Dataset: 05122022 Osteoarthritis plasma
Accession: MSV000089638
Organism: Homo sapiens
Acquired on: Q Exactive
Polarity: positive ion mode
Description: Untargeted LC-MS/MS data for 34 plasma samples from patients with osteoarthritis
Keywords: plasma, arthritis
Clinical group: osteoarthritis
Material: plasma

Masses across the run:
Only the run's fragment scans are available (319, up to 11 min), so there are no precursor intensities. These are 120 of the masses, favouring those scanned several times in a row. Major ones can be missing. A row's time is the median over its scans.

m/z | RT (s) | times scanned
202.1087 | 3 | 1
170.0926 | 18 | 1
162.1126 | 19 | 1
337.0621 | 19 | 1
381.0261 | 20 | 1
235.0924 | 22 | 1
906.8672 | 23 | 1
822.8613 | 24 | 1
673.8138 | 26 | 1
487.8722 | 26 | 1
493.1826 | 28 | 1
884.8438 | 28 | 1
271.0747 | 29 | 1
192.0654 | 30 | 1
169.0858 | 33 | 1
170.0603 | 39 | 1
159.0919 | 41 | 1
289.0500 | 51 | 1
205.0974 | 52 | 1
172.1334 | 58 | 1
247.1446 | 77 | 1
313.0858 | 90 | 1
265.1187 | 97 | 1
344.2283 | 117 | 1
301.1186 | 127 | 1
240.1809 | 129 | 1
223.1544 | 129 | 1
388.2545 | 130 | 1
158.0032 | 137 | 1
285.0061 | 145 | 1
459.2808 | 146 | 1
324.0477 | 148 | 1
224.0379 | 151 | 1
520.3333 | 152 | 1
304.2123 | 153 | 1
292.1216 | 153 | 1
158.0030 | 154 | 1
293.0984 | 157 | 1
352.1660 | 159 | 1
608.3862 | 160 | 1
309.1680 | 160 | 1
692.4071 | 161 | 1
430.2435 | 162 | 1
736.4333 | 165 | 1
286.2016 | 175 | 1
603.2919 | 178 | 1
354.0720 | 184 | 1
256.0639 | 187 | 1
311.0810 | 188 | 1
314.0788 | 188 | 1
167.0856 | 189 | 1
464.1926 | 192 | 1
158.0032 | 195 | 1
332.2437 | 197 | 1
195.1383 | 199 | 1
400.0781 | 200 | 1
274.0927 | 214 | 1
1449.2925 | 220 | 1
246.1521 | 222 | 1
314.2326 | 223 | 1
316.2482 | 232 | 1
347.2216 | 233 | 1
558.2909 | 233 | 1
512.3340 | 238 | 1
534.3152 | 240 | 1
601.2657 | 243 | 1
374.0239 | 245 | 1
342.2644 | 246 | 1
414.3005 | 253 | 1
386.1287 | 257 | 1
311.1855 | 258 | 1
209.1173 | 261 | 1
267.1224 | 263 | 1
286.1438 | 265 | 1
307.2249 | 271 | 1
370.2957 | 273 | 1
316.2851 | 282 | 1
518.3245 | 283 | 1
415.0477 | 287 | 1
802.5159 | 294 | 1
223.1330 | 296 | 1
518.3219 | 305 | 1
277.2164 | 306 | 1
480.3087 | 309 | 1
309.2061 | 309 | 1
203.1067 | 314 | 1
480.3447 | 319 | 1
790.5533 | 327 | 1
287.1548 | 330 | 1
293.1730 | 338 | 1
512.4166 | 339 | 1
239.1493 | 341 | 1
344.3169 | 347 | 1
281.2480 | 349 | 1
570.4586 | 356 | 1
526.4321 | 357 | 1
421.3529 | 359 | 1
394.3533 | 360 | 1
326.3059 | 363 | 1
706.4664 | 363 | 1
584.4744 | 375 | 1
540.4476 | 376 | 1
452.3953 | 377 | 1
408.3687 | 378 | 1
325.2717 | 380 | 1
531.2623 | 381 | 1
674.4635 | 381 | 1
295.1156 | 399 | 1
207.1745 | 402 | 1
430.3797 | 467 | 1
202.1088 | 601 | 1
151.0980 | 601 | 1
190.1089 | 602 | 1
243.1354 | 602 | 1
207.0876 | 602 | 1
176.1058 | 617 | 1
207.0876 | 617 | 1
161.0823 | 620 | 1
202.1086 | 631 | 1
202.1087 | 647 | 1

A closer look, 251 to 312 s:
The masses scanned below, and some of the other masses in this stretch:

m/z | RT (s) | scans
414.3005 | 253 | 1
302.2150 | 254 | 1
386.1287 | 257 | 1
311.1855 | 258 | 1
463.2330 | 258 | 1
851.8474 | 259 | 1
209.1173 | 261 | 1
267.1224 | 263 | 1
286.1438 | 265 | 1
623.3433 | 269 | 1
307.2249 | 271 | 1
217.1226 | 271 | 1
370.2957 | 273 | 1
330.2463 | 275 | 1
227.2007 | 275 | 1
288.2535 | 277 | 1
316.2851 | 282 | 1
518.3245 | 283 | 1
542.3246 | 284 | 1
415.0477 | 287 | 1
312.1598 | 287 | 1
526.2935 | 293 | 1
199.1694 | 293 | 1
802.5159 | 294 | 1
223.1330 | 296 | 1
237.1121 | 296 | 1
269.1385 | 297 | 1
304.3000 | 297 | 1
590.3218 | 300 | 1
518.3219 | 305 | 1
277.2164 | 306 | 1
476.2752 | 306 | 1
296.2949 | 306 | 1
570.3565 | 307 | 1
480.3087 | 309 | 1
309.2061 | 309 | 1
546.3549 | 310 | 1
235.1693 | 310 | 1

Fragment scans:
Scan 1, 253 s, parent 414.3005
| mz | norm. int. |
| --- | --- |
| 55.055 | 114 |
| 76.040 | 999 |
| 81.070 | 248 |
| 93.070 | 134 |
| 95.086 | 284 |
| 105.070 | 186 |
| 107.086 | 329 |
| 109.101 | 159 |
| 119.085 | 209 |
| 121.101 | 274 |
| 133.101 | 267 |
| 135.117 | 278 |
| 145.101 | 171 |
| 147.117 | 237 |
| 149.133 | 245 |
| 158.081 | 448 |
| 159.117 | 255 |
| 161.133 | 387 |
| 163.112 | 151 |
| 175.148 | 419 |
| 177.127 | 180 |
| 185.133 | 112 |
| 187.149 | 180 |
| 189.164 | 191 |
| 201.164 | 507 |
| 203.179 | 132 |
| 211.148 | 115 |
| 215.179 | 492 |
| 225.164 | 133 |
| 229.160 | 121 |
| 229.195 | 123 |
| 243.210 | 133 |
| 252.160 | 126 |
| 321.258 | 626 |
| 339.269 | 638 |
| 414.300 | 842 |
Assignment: Putatively Glycoursodeoxycholic acid (C26H43NO5, [M+H-2H2O]+): CC(CCC(=O)NCC(=O)O)C1CCC2C3C(O)CC4CC(O)CCC4(C)C3CCC12C. Belongs to Lipids and lipid-like molecules / Steroids and steroid derivatives.
Annotated peaks:
- 76.040: C2H6NO2+
- 81.070: C6H9+
- 93.070: C7H9+
- 95.086: C7H11+
- 105.070: C8H9+
- 107.086: C8H11+
- 109.101: C8H13+
- 119.085: C9H11+
- 121.101: C9H13+
- 133.101: C10H13+
- 135.117: C10H15+
- 145.101: C11H13+
- 147.117: C11H15+
- 149.133: C11H17+
- 158.081: C7H12NO3+ (*C(C)CCC(=O)NCC(=O)O)
- 159.117: C12H15+
- 161.133: C12H17+
- 163.112: C11H15O+
- 175.148: C13H19+
- 177.127: C12H17O+
- 185.133: C14H17+
- 187.149: C14H19+
- 189.164: C14H21+
- 201.164: C15H21+
- 203.179: C15H23+
- 211.148: C16H19+
- 215.179: C16H23+
- 225.164: C17H21+
- 229.160: C16H21O+
- 229.195: C17H25+
- 243.210: C18H27+
- 252.160: C14H22NO3+
- 321.258: C24H33+ (C2H7NO3 lost)
- 339.269: C24H35O+ (C2H5NO2 lost)
- 414.300: C26H40NO3+ (precursor)

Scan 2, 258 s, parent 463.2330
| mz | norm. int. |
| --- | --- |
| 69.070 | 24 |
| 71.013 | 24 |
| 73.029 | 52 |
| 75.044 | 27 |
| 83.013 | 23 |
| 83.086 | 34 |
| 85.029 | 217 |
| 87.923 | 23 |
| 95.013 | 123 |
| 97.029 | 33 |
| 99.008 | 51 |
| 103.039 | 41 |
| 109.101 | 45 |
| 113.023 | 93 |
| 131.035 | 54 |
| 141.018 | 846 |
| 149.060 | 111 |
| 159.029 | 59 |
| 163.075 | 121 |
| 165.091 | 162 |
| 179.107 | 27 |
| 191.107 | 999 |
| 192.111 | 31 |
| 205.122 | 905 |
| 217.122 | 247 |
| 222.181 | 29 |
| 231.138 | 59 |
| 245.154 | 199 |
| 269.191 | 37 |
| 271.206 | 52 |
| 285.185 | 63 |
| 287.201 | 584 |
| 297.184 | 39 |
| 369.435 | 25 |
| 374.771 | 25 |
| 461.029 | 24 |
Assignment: The ion is C25H35O8+. Estimated probability 0.98.
Annotated peaks:
- 73.029: C3H5O2+
- 85.029: C4H5O2+
- 95.013: C5H3O2+
- 99.008: C4H3O3+
- 103.039: C4H7O3+
- 109.101: C8H13+
- 113.023: C5H5O3+
- 131.035: C5H7O4+
- 141.018: C6H5O4+
- 149.060: C9H9O2+
- 159.029: C6H7O5+
- 163.075: C10H11O2+
- 165.091: C10H13O2+
- 191.107: C12H15O2+
- 205.122: C13H17O2+
- 217.122: C14H17O2+
- 231.138: C15H19O2+
- 245.154: C16H21O2+
- 271.206: C19H27O+
- 285.185: C19H25O2+
- 287.201: C19H27O2+

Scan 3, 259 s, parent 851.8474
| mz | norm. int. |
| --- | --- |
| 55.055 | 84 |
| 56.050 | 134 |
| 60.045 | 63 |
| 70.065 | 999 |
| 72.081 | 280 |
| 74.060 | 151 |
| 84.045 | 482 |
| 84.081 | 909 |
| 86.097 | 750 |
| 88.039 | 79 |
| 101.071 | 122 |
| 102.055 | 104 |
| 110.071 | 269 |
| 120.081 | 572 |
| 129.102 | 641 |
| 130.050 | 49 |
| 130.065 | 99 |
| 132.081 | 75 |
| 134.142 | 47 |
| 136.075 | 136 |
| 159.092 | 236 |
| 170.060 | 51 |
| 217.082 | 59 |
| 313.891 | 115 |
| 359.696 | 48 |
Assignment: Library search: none. Formula: undetermined. Small ions: 159.092 C10H11N2+, 132.081 C9H10N+, 130.065 C9H8N+, 129.102 C6H13N2O+, 120.081 C8H10N+, 110.071 C5H8N3+, 102.055 C4H8NO2+, 101.071 C4H9N2O+, 88.039 C3H6NO2+, 86.097 C5H12N+, 84.081 C5H10N+, 84.045 C4H6NO+, 74.060 C3H8NO+, 72.081 C4H10N+, 70.065 C4H8N+, 60.045 C2H6NO+, 56.050 C3H6N+, 55.055 C4H7+. Commonly read as 159.092 (tryptophan immonium), 120.081 (phenylalanine immonium), 110.071 (histidine immonium), though other structures fit.

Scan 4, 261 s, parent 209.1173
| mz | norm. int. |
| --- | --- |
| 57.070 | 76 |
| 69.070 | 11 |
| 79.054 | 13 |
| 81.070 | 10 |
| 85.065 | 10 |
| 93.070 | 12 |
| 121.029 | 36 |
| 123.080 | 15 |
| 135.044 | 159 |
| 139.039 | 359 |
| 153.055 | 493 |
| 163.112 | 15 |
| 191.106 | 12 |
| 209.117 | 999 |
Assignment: The ion is C12H17O3+. Estimated probability 1.00.
Annotated peaks:
- 57.070: C4H9+
- 121.029: C7H5O2+ (C5H12O lost)
- 135.044: C8H7O2+ (C4H10O lost)
- 139.039: C7H7O3+ (C5H10 lost)
- 153.055: C8H9O3+ (C4H8 lost)
- 209.117: C12H17O3+ (precursor)

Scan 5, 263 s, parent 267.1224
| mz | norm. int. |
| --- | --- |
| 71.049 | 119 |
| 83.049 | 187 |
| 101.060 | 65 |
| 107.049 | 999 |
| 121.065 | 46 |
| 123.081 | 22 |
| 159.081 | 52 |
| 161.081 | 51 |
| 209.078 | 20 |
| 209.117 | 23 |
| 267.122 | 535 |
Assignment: The ion is C14H19O5+. Estimated probability 0.99.
Annotated peaks:
- 71.049: C4H7O+
- 83.049: C5H7O+
- 101.060: C5H9O2+
- 107.049: C7H7O+
- 121.065: C8H9O+
- 159.081: C11H11O+
- 161.081: C7H13O4+
- 267.122: C14H19O5+ (precursor)

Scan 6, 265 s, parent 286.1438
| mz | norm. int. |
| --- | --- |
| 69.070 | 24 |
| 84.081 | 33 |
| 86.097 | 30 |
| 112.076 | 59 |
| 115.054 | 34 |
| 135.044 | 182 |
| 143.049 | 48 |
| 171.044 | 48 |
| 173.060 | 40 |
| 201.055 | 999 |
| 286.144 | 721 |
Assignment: [M+H]+ of Piperine (C17H19NO3); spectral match. O=C(C=CC=Cc1ccc2c(c1)OCO2)N1CCCCC1. Class: Alkaloids and derivatives.
Annotated peaks:
- 84.081: C5H10N+ tetrahydropyridinium (piperidine type)
- 86.097: C5H12N+ (*N1CCCCC1)
- 112.076: C6H10NO+ (*C(=O)N1CCCCC1)
- 115.054: C9H7+
- 135.044: C8H7O2+
- 143.049: C10H7O+
- 171.044: C11H7O2+
- 173.060: C11H9O2+ (*C=CC=Cc1ccc2c(c1)OCO2)
- 201.055: C12H9O3+ (*C(=O)C=CC=Cc1ccc2c(c1)OCO2)
- 286.144: C17H20NO3+ (precursor)

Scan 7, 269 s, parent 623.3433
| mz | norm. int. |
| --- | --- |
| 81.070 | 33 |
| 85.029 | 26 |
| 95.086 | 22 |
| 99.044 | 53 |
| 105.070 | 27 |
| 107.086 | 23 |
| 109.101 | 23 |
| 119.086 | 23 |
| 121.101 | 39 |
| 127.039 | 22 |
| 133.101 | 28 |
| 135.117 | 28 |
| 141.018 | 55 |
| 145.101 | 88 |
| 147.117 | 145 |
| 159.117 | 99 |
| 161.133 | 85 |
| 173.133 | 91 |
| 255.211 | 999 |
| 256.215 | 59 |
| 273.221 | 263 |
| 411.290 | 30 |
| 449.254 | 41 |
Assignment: Likely formula C33H50O11 ([M+H]+, ion C33H51O11+). Estimated probability 0.95. Likely class: Steroids and steroid derivatives.
Ranked candidates for C33H50O11 [M+H]+:
- CC1C2C(CC3C4CCC5CC(OC6OC(C(=O)O)C(O)C(O)C6O)CCC5(C)C4CCC32C)OC12CCC(C(=O)O)CO2 (in silico) 0.14
- none of these 0.86
Annotated peaks:
- 99.044: C5H7O2+
- 141.018: C6H5O4+
- 145.101: C11H13+
- 147.117: C11H15+
- 159.117: C12H15+
- 161.133: C12H17+
- 173.133: C13H17+
- 255.211: C19H27+
- 273.221: C19H29O+
- 449.254: C25H37O7+

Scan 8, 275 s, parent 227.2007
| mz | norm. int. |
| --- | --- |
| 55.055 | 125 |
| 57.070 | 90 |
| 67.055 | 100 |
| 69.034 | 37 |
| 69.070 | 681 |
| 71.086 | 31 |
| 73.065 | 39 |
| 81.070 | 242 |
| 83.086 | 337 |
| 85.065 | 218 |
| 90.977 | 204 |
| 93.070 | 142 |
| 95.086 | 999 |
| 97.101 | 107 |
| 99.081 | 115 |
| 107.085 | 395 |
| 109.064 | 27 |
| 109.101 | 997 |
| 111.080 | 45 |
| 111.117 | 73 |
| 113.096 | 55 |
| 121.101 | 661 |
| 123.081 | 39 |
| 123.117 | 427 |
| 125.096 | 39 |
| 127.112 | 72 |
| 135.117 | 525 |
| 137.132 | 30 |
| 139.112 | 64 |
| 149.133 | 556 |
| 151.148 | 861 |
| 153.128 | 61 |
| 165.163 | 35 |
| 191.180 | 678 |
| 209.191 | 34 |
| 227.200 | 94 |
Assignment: The ion is C14H27O2+. Estimated probability 1.00.
Annotated peaks:
- 55.055: C4H7+
- 57.070: C4H9+
- 67.055: C5H7+
- 69.070: C5H9+
- 81.070: C6H9+
- 83.086: C6H11+
- 85.065: C5H9O+
- 93.070: C7H9+
- 95.086: C7H11+
- 97.101: C7H13+
- 99.081: C6H11O+
- 107.085: C8H11+
- 109.101: C8H13+
- 111.080: C7H11O+
- 111.117: C8H15+
- 113.096: C7H13O+
- 121.101: C9H13+
- 123.117: C9H15+
- 127.112: C8H15O+
- 139.112: C9H15O+ (C5H12O lost)
- 149.133: C11H17+
- 151.148: C11H19+ (C3H8O2 lost)
- 153.128: C10H17O+ (C4H10O lost)
- 191.180: C14H23+ (2 H2O lost)
- 227.200: C14H27O2+ (precursor)

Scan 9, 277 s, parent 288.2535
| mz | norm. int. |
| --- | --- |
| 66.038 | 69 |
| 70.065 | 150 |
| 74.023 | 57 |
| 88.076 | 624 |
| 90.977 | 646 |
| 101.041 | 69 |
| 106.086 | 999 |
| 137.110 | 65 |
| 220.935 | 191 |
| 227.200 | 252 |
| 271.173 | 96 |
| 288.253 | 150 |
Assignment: [M+H]+ of C16H33NO3: Lauryl diethanolamide, CCCCCCCCCCCC(=O)N(CCO)CCO, or an isomer much like it. Estimated probability 0.94. Likely class: Fatty Acyls.
Annotated peaks:
- 70.065: C4H8N+
- 74.023: C2H4NO2+
- 88.076: C4H10NO+
- 106.086: C4H12NO2+
- 227.200: C14H27O2+ (C2H7NO lost)
- 288.253: C16H34NO3+ (precursor)

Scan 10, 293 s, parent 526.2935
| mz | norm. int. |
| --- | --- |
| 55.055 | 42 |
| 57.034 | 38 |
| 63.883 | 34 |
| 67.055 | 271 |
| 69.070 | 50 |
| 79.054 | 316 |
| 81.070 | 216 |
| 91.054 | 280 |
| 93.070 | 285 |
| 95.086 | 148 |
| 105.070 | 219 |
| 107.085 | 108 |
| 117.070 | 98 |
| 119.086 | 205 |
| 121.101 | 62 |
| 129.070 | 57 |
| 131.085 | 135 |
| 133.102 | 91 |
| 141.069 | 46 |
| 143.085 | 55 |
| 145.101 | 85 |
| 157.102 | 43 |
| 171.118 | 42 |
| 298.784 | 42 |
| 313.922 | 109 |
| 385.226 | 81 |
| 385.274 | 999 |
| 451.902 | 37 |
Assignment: Fragments are those of a lysophosphatidylethanolamine. Mass fits LPE 22:6, C27H44NO7P, as [M+H]+.
Annotated peaks:
- 55.055: C4H7+
- 67.055: C5H7+
- 69.070: C5H9+
- 79.054: C6H7+
- 81.070: C6H9+
- 91.054: C7H7+
- 93.070: C7H9+
- 95.086: C7H11+
- 105.070: C8H9+
- 107.085: C8H11+
- 117.070: C9H9+
- 119.086: C9H11+
- 121.101: C9H13+
- 129.070: C10H9+
- 131.085: C10H11+
- 133.102: C10H13+
- 141.069: C11H9+
- 143.085: C11H11+
- 145.101: C11H13+
- 157.102: C12H13+
- 385.274: C25H37O3+

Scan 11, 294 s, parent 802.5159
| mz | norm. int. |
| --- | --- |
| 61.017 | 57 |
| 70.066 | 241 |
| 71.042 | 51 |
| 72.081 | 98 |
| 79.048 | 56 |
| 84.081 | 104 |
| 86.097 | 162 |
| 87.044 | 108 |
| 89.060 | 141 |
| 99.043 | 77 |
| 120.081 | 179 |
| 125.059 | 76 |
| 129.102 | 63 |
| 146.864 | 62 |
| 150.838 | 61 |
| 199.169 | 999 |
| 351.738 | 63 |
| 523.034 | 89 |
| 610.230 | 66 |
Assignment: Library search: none. Formula: undetermined. Small ions: 120.081 C8H10N+, 89.060 C4H9O2+, 87.044 C4H7O2+, 86.097 C5H12N+, 84.081 C5H10N+, 72.081 C4H10N+, 70.066 C4H8N+. Commonly read as 120.081 (phenylalanine immonium), 86.097 (leucine or isoleucine immonium), 70.066 (proline immonium), though other structures fit.

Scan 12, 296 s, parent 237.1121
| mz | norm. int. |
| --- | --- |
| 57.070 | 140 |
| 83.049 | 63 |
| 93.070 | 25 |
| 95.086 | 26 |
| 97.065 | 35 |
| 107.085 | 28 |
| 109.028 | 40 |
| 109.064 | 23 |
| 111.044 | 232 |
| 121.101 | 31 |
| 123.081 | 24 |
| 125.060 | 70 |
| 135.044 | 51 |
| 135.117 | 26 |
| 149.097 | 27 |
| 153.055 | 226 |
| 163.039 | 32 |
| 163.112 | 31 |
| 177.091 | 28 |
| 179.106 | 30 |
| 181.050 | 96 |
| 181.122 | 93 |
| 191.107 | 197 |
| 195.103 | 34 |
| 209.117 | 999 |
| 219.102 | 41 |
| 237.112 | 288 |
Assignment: The ion is C13H17O4+. Estimated probability 0.99.
Annotated peaks:
- 57.070: C4H9+
- 83.049: C5H7O+
- 109.028: C6H5O2+
- 111.044: C6H7O2+
- 125.060: C7H9O2+
- 135.044: C8H7O2+
- 153.055: C8H9O3+ (C5H8O lost)
- 181.050: C9H9O4+ (C4H8 lost)
- 181.122: C11H17O2+ (C2O2 lost)
- 191.107: C12H15O2+ (CH2O2 lost)
- 209.117: C12H17O3+ (CO lost)
- 219.102: C13H15O3+ (H2O lost)
- 237.112: C13H17O4+ (precursor)

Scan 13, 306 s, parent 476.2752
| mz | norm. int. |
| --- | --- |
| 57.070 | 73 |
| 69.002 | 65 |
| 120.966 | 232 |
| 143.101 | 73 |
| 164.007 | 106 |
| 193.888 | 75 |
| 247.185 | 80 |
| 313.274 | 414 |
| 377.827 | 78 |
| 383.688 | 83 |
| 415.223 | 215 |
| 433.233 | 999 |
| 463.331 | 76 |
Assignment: A weak lead: LPE 16:0, C21H44NO7P, [M+Na]+. This ion alone may not settle the call. Estimated probability 0.62.
Annotated peaks:
- 57.070: C4H9+
- 313.274: C19H37O3+
- 415.223: C19H37NaO6P+ (C2H7NO lost)
- 433.233: C19H39NaO7P+ (C2H5N lost)

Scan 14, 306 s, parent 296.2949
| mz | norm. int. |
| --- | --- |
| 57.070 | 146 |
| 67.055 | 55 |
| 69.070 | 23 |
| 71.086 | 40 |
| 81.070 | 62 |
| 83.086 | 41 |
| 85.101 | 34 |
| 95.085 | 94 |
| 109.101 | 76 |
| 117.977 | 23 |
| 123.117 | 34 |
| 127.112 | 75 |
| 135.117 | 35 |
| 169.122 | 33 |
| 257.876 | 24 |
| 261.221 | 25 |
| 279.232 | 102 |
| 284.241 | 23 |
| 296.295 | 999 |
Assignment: The ion is C19H38NO+. A better scan would help confirm this. Estimated probability 0.95.
Annotated peaks:
- 57.070: C4H9+
- 67.055: C5H7+
- 69.070: C5H9+
- 71.086: C5H11+
- 81.070: C6H9+
- 83.086: C6H11+
- 85.101: C6H13+
- 95.085: C7H11+
- 109.101: C8H13+
- 123.117: C9H15+
- 127.112: C8H15O+
- 135.117: C10H15+
- 296.295: C19H38NO+ (precursor)

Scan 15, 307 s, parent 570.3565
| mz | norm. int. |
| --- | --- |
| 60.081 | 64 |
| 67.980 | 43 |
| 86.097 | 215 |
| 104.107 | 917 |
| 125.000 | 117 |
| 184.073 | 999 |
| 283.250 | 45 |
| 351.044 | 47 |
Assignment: Level 3: LPC 22:5 | C30H52NO7P | [M+H]+.
Annotated peaks:
- 60.081: C3H10N+
- 86.097: C5H12N+
- 104.107: C5H14NO+
- 125.000: C2H6O4P+
- 184.073: C5H15NO4P+

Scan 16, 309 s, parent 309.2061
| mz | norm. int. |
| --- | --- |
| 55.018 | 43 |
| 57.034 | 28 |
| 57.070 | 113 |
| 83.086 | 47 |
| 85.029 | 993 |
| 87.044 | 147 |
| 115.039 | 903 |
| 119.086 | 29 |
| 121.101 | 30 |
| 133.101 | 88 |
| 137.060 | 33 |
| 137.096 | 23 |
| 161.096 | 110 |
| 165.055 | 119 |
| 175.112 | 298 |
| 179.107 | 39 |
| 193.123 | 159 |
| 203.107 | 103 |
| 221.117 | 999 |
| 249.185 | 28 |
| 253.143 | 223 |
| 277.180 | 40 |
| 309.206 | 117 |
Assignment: The ion is C18H29O4+. Estimated probability 0.97.
Annotated peaks:
- 55.018: C3H3O+
- 57.070: C4H9+
- 83.086: C6H11+
- 85.029: C4H5O2+
- 87.044: C4H7O2+
- 115.039: C5H7O3+
- 133.101: C10H13+
- 161.096: C11H13O+
- 165.055: C9H9O3+
- 175.112: C12H15O+
- 193.123: C12H17O2+
- 221.117: C13H17O3+ (C5H12O lost)
- 253.143: C14H21O4+ (C4H8 lost)
- 309.206: C18H29O4+ (precursor)

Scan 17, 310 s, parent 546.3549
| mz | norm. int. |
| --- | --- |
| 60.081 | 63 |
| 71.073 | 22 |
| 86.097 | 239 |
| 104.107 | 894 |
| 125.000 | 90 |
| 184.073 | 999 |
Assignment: Fragments are those of a lysophosphatidylcholine. Mass fits LPC 20:3, C28H52NO7P, as [M+H]+.
Annotated peaks:
- 60.081: C3H10N+
- 86.097: C5H12N+
- 104.107: C5H14NO+
- 125.000: C2H6O4P+
- 184.073: C5H15NO4P+

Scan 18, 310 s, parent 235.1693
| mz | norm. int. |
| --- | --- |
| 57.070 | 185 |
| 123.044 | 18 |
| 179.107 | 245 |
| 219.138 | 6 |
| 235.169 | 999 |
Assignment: The ion is C15H23O2+. Possibly formed in the source. Estimated probability 1.00.
Annotated peaks:
- 57.070: C4H9+
- 123.044: C7H7O2+
- 179.107: C11H15O2+ (C4H8 lost)
- 235.169: C15H23O2+ (precursor)

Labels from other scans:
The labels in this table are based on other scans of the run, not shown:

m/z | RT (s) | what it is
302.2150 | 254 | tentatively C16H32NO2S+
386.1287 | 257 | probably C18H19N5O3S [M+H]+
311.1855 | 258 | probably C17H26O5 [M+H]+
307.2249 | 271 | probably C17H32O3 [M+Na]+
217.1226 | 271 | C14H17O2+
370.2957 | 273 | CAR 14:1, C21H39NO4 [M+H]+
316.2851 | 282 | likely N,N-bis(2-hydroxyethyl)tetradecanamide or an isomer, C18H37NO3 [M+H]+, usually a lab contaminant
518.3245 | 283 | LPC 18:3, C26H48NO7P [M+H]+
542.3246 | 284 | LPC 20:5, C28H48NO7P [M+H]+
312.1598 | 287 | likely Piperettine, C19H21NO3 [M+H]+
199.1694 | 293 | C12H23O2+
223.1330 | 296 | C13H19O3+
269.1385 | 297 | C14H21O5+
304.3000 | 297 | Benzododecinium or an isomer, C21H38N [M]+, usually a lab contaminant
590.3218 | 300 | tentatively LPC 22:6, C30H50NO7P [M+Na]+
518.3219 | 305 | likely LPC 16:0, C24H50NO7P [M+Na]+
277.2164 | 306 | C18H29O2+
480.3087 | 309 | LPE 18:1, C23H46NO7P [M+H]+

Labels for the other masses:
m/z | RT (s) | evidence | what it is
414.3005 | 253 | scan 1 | putatively Glycoursodeoxycholic acid, C26H43NO5 [M+H-2H2O]+
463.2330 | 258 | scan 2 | C25H35O8+
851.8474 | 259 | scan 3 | no label
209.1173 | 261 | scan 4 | C12H17O3+
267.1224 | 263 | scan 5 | C14H19O5+
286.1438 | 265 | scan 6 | putatively Piperine, C17H19NO3 [M+H]+
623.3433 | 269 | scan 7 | probably C33H50O11 [M+H]+
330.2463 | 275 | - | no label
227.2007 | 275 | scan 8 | C14H27O2+
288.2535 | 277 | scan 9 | Lauryl diethanolamide or an isomer, C16H33NO3 [M+H]+, usually a lab contaminant
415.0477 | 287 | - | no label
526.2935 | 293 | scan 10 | LPE 22:6, C27H44NO7P [M+H]+
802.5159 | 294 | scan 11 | no label
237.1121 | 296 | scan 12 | C13H17O4+
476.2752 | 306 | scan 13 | tentatively LPE 16:0, C21H44NO7P [M+Na]+
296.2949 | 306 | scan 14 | probably C19H38NO+
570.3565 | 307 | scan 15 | LPC 22:5, C30H52NO7P [M+H]+
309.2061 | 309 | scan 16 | C18H29O4+
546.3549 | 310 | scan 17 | LPC 20:3, C28H52NO7P [M+H]+
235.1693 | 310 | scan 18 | C15H23O2+